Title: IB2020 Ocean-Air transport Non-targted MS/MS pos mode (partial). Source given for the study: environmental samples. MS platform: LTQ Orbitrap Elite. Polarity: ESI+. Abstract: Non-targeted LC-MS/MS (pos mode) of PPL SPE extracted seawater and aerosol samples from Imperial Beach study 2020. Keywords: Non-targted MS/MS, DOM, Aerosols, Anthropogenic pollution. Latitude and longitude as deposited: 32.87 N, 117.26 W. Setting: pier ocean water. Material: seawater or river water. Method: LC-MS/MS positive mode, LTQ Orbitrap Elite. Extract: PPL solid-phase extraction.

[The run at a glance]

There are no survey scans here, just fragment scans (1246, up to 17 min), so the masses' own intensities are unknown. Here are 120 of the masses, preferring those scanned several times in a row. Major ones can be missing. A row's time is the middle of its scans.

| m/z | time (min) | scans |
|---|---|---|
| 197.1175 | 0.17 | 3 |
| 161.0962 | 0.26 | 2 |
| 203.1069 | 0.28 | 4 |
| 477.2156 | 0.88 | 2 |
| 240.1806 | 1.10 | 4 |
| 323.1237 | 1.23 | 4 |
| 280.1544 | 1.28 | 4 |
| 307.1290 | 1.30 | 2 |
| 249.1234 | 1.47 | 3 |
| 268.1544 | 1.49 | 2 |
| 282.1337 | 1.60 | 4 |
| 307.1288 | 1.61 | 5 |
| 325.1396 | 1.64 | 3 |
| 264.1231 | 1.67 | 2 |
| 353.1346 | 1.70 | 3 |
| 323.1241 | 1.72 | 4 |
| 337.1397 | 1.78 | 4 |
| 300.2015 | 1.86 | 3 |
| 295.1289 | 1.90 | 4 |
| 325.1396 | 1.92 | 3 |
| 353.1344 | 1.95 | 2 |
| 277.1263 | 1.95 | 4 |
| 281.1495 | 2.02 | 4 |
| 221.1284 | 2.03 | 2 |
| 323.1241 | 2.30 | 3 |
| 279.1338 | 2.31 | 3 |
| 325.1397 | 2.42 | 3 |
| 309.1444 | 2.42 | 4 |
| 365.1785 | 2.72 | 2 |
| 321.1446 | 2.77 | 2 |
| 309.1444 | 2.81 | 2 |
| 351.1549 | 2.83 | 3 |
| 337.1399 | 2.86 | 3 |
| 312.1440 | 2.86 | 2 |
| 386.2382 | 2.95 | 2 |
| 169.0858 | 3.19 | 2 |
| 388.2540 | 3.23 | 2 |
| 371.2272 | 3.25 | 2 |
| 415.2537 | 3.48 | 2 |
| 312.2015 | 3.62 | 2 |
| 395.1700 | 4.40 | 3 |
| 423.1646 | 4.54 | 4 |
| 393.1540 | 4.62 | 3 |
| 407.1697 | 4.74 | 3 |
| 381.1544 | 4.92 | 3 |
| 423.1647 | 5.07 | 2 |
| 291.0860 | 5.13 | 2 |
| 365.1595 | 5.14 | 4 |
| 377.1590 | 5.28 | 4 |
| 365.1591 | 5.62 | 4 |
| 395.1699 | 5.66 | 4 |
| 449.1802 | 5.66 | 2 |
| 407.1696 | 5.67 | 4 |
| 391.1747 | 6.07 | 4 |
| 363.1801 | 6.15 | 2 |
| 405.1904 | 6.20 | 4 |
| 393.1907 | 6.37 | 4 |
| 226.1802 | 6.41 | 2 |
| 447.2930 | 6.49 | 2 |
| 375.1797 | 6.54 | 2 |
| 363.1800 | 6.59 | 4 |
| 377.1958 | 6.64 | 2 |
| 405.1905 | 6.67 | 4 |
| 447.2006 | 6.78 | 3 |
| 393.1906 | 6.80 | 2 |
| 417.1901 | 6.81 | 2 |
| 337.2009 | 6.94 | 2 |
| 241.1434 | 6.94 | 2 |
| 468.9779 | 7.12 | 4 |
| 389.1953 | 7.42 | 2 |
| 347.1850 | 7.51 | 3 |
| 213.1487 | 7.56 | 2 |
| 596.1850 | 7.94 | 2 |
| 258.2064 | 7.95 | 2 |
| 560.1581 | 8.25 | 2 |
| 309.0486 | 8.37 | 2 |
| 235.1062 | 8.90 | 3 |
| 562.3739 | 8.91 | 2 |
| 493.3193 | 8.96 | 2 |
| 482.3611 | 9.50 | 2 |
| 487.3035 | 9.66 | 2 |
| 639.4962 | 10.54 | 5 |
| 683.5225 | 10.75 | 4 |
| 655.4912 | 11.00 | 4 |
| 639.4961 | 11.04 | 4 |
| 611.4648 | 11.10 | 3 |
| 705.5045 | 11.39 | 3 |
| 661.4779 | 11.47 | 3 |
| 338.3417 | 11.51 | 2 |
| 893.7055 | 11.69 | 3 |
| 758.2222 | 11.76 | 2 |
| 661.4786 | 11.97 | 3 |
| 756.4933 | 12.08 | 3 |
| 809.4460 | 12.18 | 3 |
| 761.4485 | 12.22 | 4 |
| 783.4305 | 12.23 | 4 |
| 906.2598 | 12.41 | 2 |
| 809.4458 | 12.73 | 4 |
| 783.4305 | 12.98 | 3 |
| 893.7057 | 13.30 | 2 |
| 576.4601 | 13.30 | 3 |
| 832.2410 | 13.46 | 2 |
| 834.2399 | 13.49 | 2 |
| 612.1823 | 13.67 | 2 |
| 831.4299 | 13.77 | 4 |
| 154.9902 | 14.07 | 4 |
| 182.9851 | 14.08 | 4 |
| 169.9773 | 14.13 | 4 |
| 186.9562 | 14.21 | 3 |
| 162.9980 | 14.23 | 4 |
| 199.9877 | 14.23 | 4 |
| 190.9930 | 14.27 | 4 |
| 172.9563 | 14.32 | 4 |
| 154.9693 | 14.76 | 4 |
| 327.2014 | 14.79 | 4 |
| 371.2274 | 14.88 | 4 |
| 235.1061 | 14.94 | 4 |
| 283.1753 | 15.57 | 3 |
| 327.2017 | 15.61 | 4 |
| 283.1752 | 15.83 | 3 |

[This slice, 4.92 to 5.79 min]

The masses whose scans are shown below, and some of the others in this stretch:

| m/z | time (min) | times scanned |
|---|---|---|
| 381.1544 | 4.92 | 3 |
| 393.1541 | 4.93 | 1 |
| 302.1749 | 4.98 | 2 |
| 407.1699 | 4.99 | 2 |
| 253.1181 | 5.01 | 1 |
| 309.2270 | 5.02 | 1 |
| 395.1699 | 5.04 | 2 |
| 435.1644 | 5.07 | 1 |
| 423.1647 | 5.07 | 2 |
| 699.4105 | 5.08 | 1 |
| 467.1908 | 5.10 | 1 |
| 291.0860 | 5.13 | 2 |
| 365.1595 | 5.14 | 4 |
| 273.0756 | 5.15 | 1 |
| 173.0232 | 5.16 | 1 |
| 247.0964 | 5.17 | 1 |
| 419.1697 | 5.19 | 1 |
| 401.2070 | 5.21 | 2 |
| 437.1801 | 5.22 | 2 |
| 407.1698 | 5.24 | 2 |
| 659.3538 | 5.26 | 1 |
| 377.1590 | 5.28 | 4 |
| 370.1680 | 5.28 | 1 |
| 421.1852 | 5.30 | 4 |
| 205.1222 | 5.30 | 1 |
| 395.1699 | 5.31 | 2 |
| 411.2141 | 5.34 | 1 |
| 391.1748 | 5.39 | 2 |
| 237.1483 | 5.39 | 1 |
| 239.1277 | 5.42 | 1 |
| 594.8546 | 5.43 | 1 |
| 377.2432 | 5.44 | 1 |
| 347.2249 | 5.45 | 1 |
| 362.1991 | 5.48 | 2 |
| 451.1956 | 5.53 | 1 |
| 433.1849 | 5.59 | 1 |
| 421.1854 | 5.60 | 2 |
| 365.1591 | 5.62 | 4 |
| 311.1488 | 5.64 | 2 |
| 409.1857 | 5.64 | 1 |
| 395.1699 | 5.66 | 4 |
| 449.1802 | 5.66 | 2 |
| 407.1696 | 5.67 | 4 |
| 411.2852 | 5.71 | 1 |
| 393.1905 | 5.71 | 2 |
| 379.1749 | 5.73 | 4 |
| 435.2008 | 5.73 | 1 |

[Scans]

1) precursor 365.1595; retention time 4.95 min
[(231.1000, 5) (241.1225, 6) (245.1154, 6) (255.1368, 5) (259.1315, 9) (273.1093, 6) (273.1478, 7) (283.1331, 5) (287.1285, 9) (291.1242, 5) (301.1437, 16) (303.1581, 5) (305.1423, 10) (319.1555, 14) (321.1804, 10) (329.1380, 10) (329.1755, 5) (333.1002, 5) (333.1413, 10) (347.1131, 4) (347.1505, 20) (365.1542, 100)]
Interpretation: Losses from the precursor: 2 H2O to 329.1380. Formula: undetermined. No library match.

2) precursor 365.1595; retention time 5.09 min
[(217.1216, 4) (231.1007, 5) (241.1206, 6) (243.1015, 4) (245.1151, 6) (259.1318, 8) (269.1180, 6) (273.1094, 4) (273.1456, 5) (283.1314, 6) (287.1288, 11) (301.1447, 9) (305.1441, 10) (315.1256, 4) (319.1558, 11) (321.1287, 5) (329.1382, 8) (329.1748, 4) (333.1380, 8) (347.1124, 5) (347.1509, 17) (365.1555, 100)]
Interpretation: Losses from the precursor: 2 H2O to 329.1382. Formula: undetermined. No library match.

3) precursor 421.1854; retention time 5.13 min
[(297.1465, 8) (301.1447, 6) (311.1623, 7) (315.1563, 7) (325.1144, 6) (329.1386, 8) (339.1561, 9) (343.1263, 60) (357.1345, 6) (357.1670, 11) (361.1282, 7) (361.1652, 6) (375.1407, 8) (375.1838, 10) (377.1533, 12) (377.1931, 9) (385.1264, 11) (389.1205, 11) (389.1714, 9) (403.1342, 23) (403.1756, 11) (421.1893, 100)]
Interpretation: Losses from the precursor: CO2 to 377.1931, CH2O2 + H2O to 357.1670. Formula: undetermined. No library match.

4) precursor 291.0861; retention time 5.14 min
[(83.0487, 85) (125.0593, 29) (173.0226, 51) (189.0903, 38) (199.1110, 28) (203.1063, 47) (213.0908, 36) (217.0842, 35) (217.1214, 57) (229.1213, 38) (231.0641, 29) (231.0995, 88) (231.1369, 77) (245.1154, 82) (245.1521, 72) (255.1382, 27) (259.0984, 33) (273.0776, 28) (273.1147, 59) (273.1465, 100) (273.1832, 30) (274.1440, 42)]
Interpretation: Ion formula probably C15H15O6+. A better scan would help confirm this.

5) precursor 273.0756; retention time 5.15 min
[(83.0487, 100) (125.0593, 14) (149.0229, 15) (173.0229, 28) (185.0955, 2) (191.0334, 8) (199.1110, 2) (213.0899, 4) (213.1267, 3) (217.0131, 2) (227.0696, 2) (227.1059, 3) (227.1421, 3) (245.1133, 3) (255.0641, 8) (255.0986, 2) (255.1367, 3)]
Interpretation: Ion formula C15H13O5+; adduct and structure open. (p = 1.00).
Peak assignments: 255.0641: C15H11O4+ (H2O lost) | 191.0334: C10H7O4+ (C5H6O lost) | 149.0229: C8H5O3+ | 125.0593: C7H9O2+ | 83.0487: C5H7O+

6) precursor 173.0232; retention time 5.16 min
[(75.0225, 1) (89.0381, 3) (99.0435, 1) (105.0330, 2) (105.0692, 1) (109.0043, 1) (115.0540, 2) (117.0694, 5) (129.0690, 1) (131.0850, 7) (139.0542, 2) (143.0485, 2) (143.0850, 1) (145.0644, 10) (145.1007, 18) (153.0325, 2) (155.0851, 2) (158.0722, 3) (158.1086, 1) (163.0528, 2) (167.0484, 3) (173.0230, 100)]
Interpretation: Ion formula probably C10H5O3+.

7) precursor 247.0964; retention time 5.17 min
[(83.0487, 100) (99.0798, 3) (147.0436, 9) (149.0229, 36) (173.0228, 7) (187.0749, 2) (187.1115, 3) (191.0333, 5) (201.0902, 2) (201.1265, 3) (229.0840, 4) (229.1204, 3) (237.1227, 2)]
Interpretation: Ion C14H15O4+, likely [M+H]+ of C14H14O4; structure open. (p = 0.97).
Peak assignments: 191.0333: C10H7O4+ (C4H8 lost) | 149.0229: C8H5O3+ (C6H10O lost) | 147.0436: C9H7O2+ | 83.0487: C5H7O+

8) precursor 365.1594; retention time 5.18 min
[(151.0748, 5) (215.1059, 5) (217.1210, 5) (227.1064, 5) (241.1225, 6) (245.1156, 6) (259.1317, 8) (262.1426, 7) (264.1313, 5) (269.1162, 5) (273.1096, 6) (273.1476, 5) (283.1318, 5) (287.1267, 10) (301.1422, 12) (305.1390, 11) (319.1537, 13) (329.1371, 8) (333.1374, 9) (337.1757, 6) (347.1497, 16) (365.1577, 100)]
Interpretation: Ion C19H25O7+, likely [M+H]+ of C19H24O7; structure open.

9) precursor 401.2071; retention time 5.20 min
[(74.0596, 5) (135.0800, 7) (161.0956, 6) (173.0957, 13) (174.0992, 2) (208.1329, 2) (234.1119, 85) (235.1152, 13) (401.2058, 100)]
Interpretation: Ion formula probably C22H29N2O5+. (p = 0.88).
Peak assignments: 401.2058: C22H29N2O5+ precursor | 234.1119: C13H16NO3+ | 173.0957: C12H13O+ | 161.0956: C11H13O+ | 135.0800: C9H11O+ | 74.0596: C3H8NO+

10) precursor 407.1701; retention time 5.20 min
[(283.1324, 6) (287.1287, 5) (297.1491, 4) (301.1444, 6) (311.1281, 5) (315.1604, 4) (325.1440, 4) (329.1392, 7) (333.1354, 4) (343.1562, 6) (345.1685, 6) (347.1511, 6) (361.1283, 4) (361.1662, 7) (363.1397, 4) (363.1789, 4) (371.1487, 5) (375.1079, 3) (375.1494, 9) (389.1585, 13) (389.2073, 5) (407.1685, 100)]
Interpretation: Ion formula C21H27O8+; adduct and structure open. A better scan would help confirm this.

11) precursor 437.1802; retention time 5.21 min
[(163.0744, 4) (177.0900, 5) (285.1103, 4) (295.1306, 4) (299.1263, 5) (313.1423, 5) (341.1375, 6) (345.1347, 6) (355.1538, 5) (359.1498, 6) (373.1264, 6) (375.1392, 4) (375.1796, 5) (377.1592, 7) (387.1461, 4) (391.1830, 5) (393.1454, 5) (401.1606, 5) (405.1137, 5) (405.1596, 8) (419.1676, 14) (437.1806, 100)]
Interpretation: Ion formula C22H29O9+; adduct and structure open. (p = 0.92).
Chance of each structure for C22H28O9 [M+H]+: holocanthone, CC(=O)OC1C(=O)OC2CC3C(C)=CC(=O)C(O)C3(C)C3C4(O)OCC23C1C(C)C4O, p=29% | COC(=O)CC(C(=O)OC)C1(C)CCC2C(=O)OC(c3ccoc3)CC2C1C(=O)OC, p=7% | COC(=O)C(CC(=O)O)C1(C)CCC2C(=O)OC(c3ccoc3)CC2(C)C1C(=O)OC, p=3% | not listed, p=61%
Peak assignments: 437.1806: C22H29O9+ precursor | 419.1676: C22H27O8+ (H2O lost) | 377.1592: C20H25O7+ (C2H4O2 lost) | 375.1796: C21H27O6+ (CH2O3 lost) | 373.1264: C20H21O7+ | 355.1538: C21H23O5+ | 341.1375: C20H21O5+ | 313.1423: C19H21O4+ | 299.1263: C18H19O4+ | 285.1103: C17H17O4+ | 177.0900: C11H13O2+ | 163.0744: C10H11O2+

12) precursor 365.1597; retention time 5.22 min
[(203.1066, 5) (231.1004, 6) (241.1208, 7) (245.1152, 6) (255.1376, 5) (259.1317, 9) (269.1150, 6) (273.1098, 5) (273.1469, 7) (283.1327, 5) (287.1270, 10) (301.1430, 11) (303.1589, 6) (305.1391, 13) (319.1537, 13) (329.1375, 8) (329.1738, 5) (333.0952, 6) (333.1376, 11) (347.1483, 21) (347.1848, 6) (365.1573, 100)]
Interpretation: Ion C19H25O7+, likely [M+H]+ of C19H24O7; structure open. (p = 0.94).
Peak assignments: 365.1573: C19H25O7+ precursor | 347.1483: C19H23O6+ (H2O lost) | 329.1375: C19H21O5+ (2 H2O lost) | 319.1537: C18H23O5+ (CH2O2 lost) | 303.1589: C18H23O4+ (CH2O3 lost) | 301.1430: C18H21O4+ (CH2O2 + H2O lost) | 287.1270: C17H19O4+ (C2H6O3 lost) | 283.1327: C18H19O3+ | 273.1469: C17H21O3+ (C2H4O4 lost) | 259.1317: C16H19O3+ | 255.1376: C17H19O2+ | 241.1208: C16H17O2+ | 231.1004: C14H15O3+ | 203.1066: C13H15O2+

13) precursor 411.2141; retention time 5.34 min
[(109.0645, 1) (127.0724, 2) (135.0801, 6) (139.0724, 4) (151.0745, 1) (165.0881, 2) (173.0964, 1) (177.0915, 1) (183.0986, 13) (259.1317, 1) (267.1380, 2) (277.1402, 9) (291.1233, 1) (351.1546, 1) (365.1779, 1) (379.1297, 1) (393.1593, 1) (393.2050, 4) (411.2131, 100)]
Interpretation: Ion C21H27N6O3+, likely [M+H]+ of C21H26N6O3; structure open. (p = 0.91). Class: Benzene and substituted derivatives.
Chance of each structure for C21H26N6O3 [M+H]+: CC(C)(c1ccc(O)cc1)c1ccc(OCC(O)CNc2nc(N)nc(N)n2)cc1 (in silico), p=21% | not listed, p=79%
Peak assignments: 411.2131: C21H27N6O3+ precursor | 351.1546: C18H19N6O2+ (C3H8O lost) | 291.1233: C17H15N4O+ | 277.1402: C12H17N6O2+ | 259.1317: C16H19O3+ | 183.0986: C6H11N6O+ | 173.0964: C12H13O+ | 165.0881: C6H9N6+ | 151.0745: C9H11O2+ | 135.0801: C9H11O+

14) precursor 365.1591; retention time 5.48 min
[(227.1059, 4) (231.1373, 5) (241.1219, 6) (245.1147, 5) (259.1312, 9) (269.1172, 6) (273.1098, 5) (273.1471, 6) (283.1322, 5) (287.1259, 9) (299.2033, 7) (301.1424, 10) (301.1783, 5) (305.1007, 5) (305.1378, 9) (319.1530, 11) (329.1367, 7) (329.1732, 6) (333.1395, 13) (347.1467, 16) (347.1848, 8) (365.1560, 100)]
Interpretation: Ion C19H25O7+, likely [M+H]+ of C19H24O7; structure open. (p = 0.92).
Peak assignments: 365.1560: C19H25O7+ precursor | 347.1467: C19H23O6+ (H2O lost) | 329.1367: C19H21O5+ (2 H2O lost) | 319.1530: C18H23O5+ (CH2O2 lost) | 305.1378: C17H21O5+ (C2H4O2 lost) | 305.1007: C16H17O6+ (C3H8O lost) | 301.1424: C18H21O4+ (CH2O2 + H2O lost) | 287.1259: C17H19O4+ (C2H6O3 lost) | 283.1322: C18H19O3+ | 273.1471: C17H21O3+ (C2H4O4 lost) | 269.1172: C17H17O3+ | 259.1312: C16H19O3+ | 241.1219: C16H17O2+ | 231.1373: C15H19O2+ | 227.1059: C15H15O2+

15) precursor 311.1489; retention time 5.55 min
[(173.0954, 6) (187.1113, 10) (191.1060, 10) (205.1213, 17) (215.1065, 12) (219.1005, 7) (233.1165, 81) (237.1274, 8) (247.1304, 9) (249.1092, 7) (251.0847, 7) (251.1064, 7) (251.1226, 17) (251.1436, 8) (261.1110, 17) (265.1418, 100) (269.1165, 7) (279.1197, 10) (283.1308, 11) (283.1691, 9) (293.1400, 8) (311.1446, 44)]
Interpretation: Ion C16H23O6+, likely [M+H]+ of C16H22O6; structure open. (p = 0.93).
Peak assignments: 311.1446: C16H23O6+ precursor | 265.1418: C15H21O4+ (CH2O2 lost) | 261.1110: C15H17O4+ | 233.1165: C14H17O3+ (C2H6O3 lost) | 219.1005: C13H15O3+ (C3H8O3 lost) | 215.1065: C14H15O2+ | 205.1213: C13H17O2+ | 191.1060: C12H15O2+ | 187.1113: C13H15O+ | 173.0954: C12H13O+

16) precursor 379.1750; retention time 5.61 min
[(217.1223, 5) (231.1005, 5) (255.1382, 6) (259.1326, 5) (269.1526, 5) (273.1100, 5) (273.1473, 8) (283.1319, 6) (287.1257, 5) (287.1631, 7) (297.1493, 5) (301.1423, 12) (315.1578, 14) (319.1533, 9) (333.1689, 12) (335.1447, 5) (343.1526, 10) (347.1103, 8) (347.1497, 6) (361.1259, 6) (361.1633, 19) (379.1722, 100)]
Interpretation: Ion C20H27O7+, likely [M+H]+ of C20H26O7; structure open. (p = 0.96).
Peak assignments: 379.1722: C20H27O7+ precursor | 361.1633: C20H25O6+ (H2O lost) | 343.1526: C20H23O5+ (2 H2O lost) | 333.1689: C19H25O5+ (CH2O2 lost) | 319.1533: C18H23O5+ (C2H4O2 lost) | 315.1578: C19H23O4+ (CH2O2 + H2O lost) | 301.1423: C18H21O4+ (C2H6O3 lost) | 287.1631: C18H23O3+ (C2H4O4 lost) | 283.1319: C18H19O3+ | 273.1473: C17H21O3+ | 269.1526: C18H21O2+ | 259.1326: C16H19O3+ | 231.1005: C14H15O3+ | 217.1223: C14H17O2+

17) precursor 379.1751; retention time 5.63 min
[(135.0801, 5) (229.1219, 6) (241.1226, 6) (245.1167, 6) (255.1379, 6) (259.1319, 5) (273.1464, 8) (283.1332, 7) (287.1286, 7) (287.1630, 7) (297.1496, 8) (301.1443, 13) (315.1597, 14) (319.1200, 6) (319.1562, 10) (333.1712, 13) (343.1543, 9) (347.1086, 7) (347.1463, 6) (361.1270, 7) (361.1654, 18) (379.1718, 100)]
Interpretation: Ion formula C20H27O7+; adduct and structure open. A better scan would help confirm this.

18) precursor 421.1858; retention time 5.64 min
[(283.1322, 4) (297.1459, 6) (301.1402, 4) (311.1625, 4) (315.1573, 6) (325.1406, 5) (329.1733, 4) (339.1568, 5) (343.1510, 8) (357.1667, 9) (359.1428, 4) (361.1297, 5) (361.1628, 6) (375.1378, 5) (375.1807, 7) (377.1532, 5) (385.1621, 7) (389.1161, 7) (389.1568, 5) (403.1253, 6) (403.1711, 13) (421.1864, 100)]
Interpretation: Ion formula C22H29O8+; adduct and structure open. A better scan would help confirm this.

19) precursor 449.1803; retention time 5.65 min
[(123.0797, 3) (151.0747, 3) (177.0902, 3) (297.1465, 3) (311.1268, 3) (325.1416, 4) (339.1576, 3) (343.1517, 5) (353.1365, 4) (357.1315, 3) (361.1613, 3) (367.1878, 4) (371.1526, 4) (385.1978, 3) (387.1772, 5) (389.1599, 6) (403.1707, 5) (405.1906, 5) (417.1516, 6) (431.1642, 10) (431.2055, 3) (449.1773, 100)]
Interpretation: Ion formula C23H29O9+; adduct and structure open. (p = 0.95).
Peak assignments: 449.1773: C23H29O9+ precursor | 417.1516: C22H25O8+ (CH4O lost) | 357.1315: C20H21O6+ (C3H8O3 lost) | 353.1365: C21H21O5+ | 343.1517: C20H23O5+ | 339.1576: C21H23O4+ | 325.1416: C20H21O4+ | 311.1268: C19H19O4+ | 297.1465: C19H21O3+ | 177.0902: C11H13O2+ | 151.0747: C9H11O2+ | 123.0797: C8H11O+

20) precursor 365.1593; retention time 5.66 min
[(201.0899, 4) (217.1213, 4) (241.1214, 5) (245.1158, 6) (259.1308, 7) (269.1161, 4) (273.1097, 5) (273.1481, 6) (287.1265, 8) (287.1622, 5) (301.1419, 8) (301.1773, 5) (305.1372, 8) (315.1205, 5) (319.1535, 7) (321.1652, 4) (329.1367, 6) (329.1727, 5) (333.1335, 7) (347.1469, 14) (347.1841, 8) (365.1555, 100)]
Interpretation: Losses from the precursor: H2O to 347.1469, CH2O2 to 319.1535, C2H4O2 to 305.1372, CH2O2 + H2O to 301.1419. Formula: undetermined. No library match.

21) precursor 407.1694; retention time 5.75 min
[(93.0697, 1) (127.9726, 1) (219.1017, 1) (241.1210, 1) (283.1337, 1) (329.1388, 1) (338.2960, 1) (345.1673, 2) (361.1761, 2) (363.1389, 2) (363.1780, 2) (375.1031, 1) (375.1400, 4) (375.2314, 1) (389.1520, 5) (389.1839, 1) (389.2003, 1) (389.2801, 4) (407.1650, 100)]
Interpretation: Losses from the precursor: CO2 to 363.1780. Fragments with one fitting formula: 93.0697 C7H9+. Formula: undetermined. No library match.

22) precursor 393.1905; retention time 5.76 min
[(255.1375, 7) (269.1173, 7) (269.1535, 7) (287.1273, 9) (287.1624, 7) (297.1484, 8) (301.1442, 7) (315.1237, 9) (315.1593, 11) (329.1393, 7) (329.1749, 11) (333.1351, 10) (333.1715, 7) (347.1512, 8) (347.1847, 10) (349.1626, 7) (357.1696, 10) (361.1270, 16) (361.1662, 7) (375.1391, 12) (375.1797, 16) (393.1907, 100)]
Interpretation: Ion C21H29O7+, likely [M+H]+ of C21H28O7; structure open.

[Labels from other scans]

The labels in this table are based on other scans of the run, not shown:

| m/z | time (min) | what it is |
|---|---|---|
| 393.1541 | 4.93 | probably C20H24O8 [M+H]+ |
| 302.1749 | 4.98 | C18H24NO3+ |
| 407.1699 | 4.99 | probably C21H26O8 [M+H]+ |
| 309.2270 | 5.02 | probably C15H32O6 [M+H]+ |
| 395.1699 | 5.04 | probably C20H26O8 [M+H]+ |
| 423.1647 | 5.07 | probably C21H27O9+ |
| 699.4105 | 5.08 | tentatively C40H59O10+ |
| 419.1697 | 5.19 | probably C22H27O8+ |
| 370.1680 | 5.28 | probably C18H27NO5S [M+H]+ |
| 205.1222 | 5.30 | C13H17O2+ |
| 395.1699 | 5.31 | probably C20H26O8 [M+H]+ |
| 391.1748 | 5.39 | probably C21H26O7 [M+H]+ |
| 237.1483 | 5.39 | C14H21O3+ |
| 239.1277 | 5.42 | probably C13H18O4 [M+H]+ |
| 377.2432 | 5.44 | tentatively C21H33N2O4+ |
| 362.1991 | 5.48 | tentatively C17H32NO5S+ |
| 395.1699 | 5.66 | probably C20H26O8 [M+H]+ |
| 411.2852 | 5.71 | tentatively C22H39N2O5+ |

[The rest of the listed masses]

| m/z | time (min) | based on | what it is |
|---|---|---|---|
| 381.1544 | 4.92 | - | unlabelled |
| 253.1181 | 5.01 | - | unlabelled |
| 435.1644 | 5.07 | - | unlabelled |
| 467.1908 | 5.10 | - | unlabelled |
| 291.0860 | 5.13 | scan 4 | tentatively C15H15O6+ |
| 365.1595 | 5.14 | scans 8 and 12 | probably C19H24O7 [M+H]+ |
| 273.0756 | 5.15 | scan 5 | C15H13O5+ |
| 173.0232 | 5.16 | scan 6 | tentatively C10H5O3+ |
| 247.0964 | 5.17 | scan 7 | probably C14H14O4 [M+H]+ |
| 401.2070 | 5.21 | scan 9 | tentatively C22H29N2O5+ |
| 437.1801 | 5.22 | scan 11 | C22H29O9+ |
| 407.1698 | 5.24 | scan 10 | probably C21H27O8+ |
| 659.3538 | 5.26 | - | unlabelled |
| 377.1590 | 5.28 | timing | probably [M+H-H2O]+ of the molecule that gives 395.1699 (C20H26O8) |
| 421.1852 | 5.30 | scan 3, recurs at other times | unlabelled (perhaps background, or a peak's tail) |
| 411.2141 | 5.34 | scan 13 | probably C21H26N6O3 [M+H]+ |
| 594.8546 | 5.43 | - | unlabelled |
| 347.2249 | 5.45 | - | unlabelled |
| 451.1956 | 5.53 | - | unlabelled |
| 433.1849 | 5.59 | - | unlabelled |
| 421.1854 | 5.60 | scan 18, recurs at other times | probably C22H29O8+ (perhaps background, or a peak's tail) |
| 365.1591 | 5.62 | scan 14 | probably C19H24O7 [M+H]+ |
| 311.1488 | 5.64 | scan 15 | probably C16H22O6 [M+H]+ |
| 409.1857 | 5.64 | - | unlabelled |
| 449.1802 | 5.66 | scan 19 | C23H29O9+ |
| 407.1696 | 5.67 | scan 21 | unlabelled |
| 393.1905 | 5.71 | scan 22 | probably C21H28O7 [M+H]+ |
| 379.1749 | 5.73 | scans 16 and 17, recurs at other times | probably C20H26O7 [M+H]+ (perhaps background, or a peak's tail) |
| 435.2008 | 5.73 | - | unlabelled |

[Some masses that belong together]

- At 5.31 min, 2 masses probably come from one molecule, C20H26O8: 395.1699 [M+H]+ and 377.1590 [M+H-H2O]+.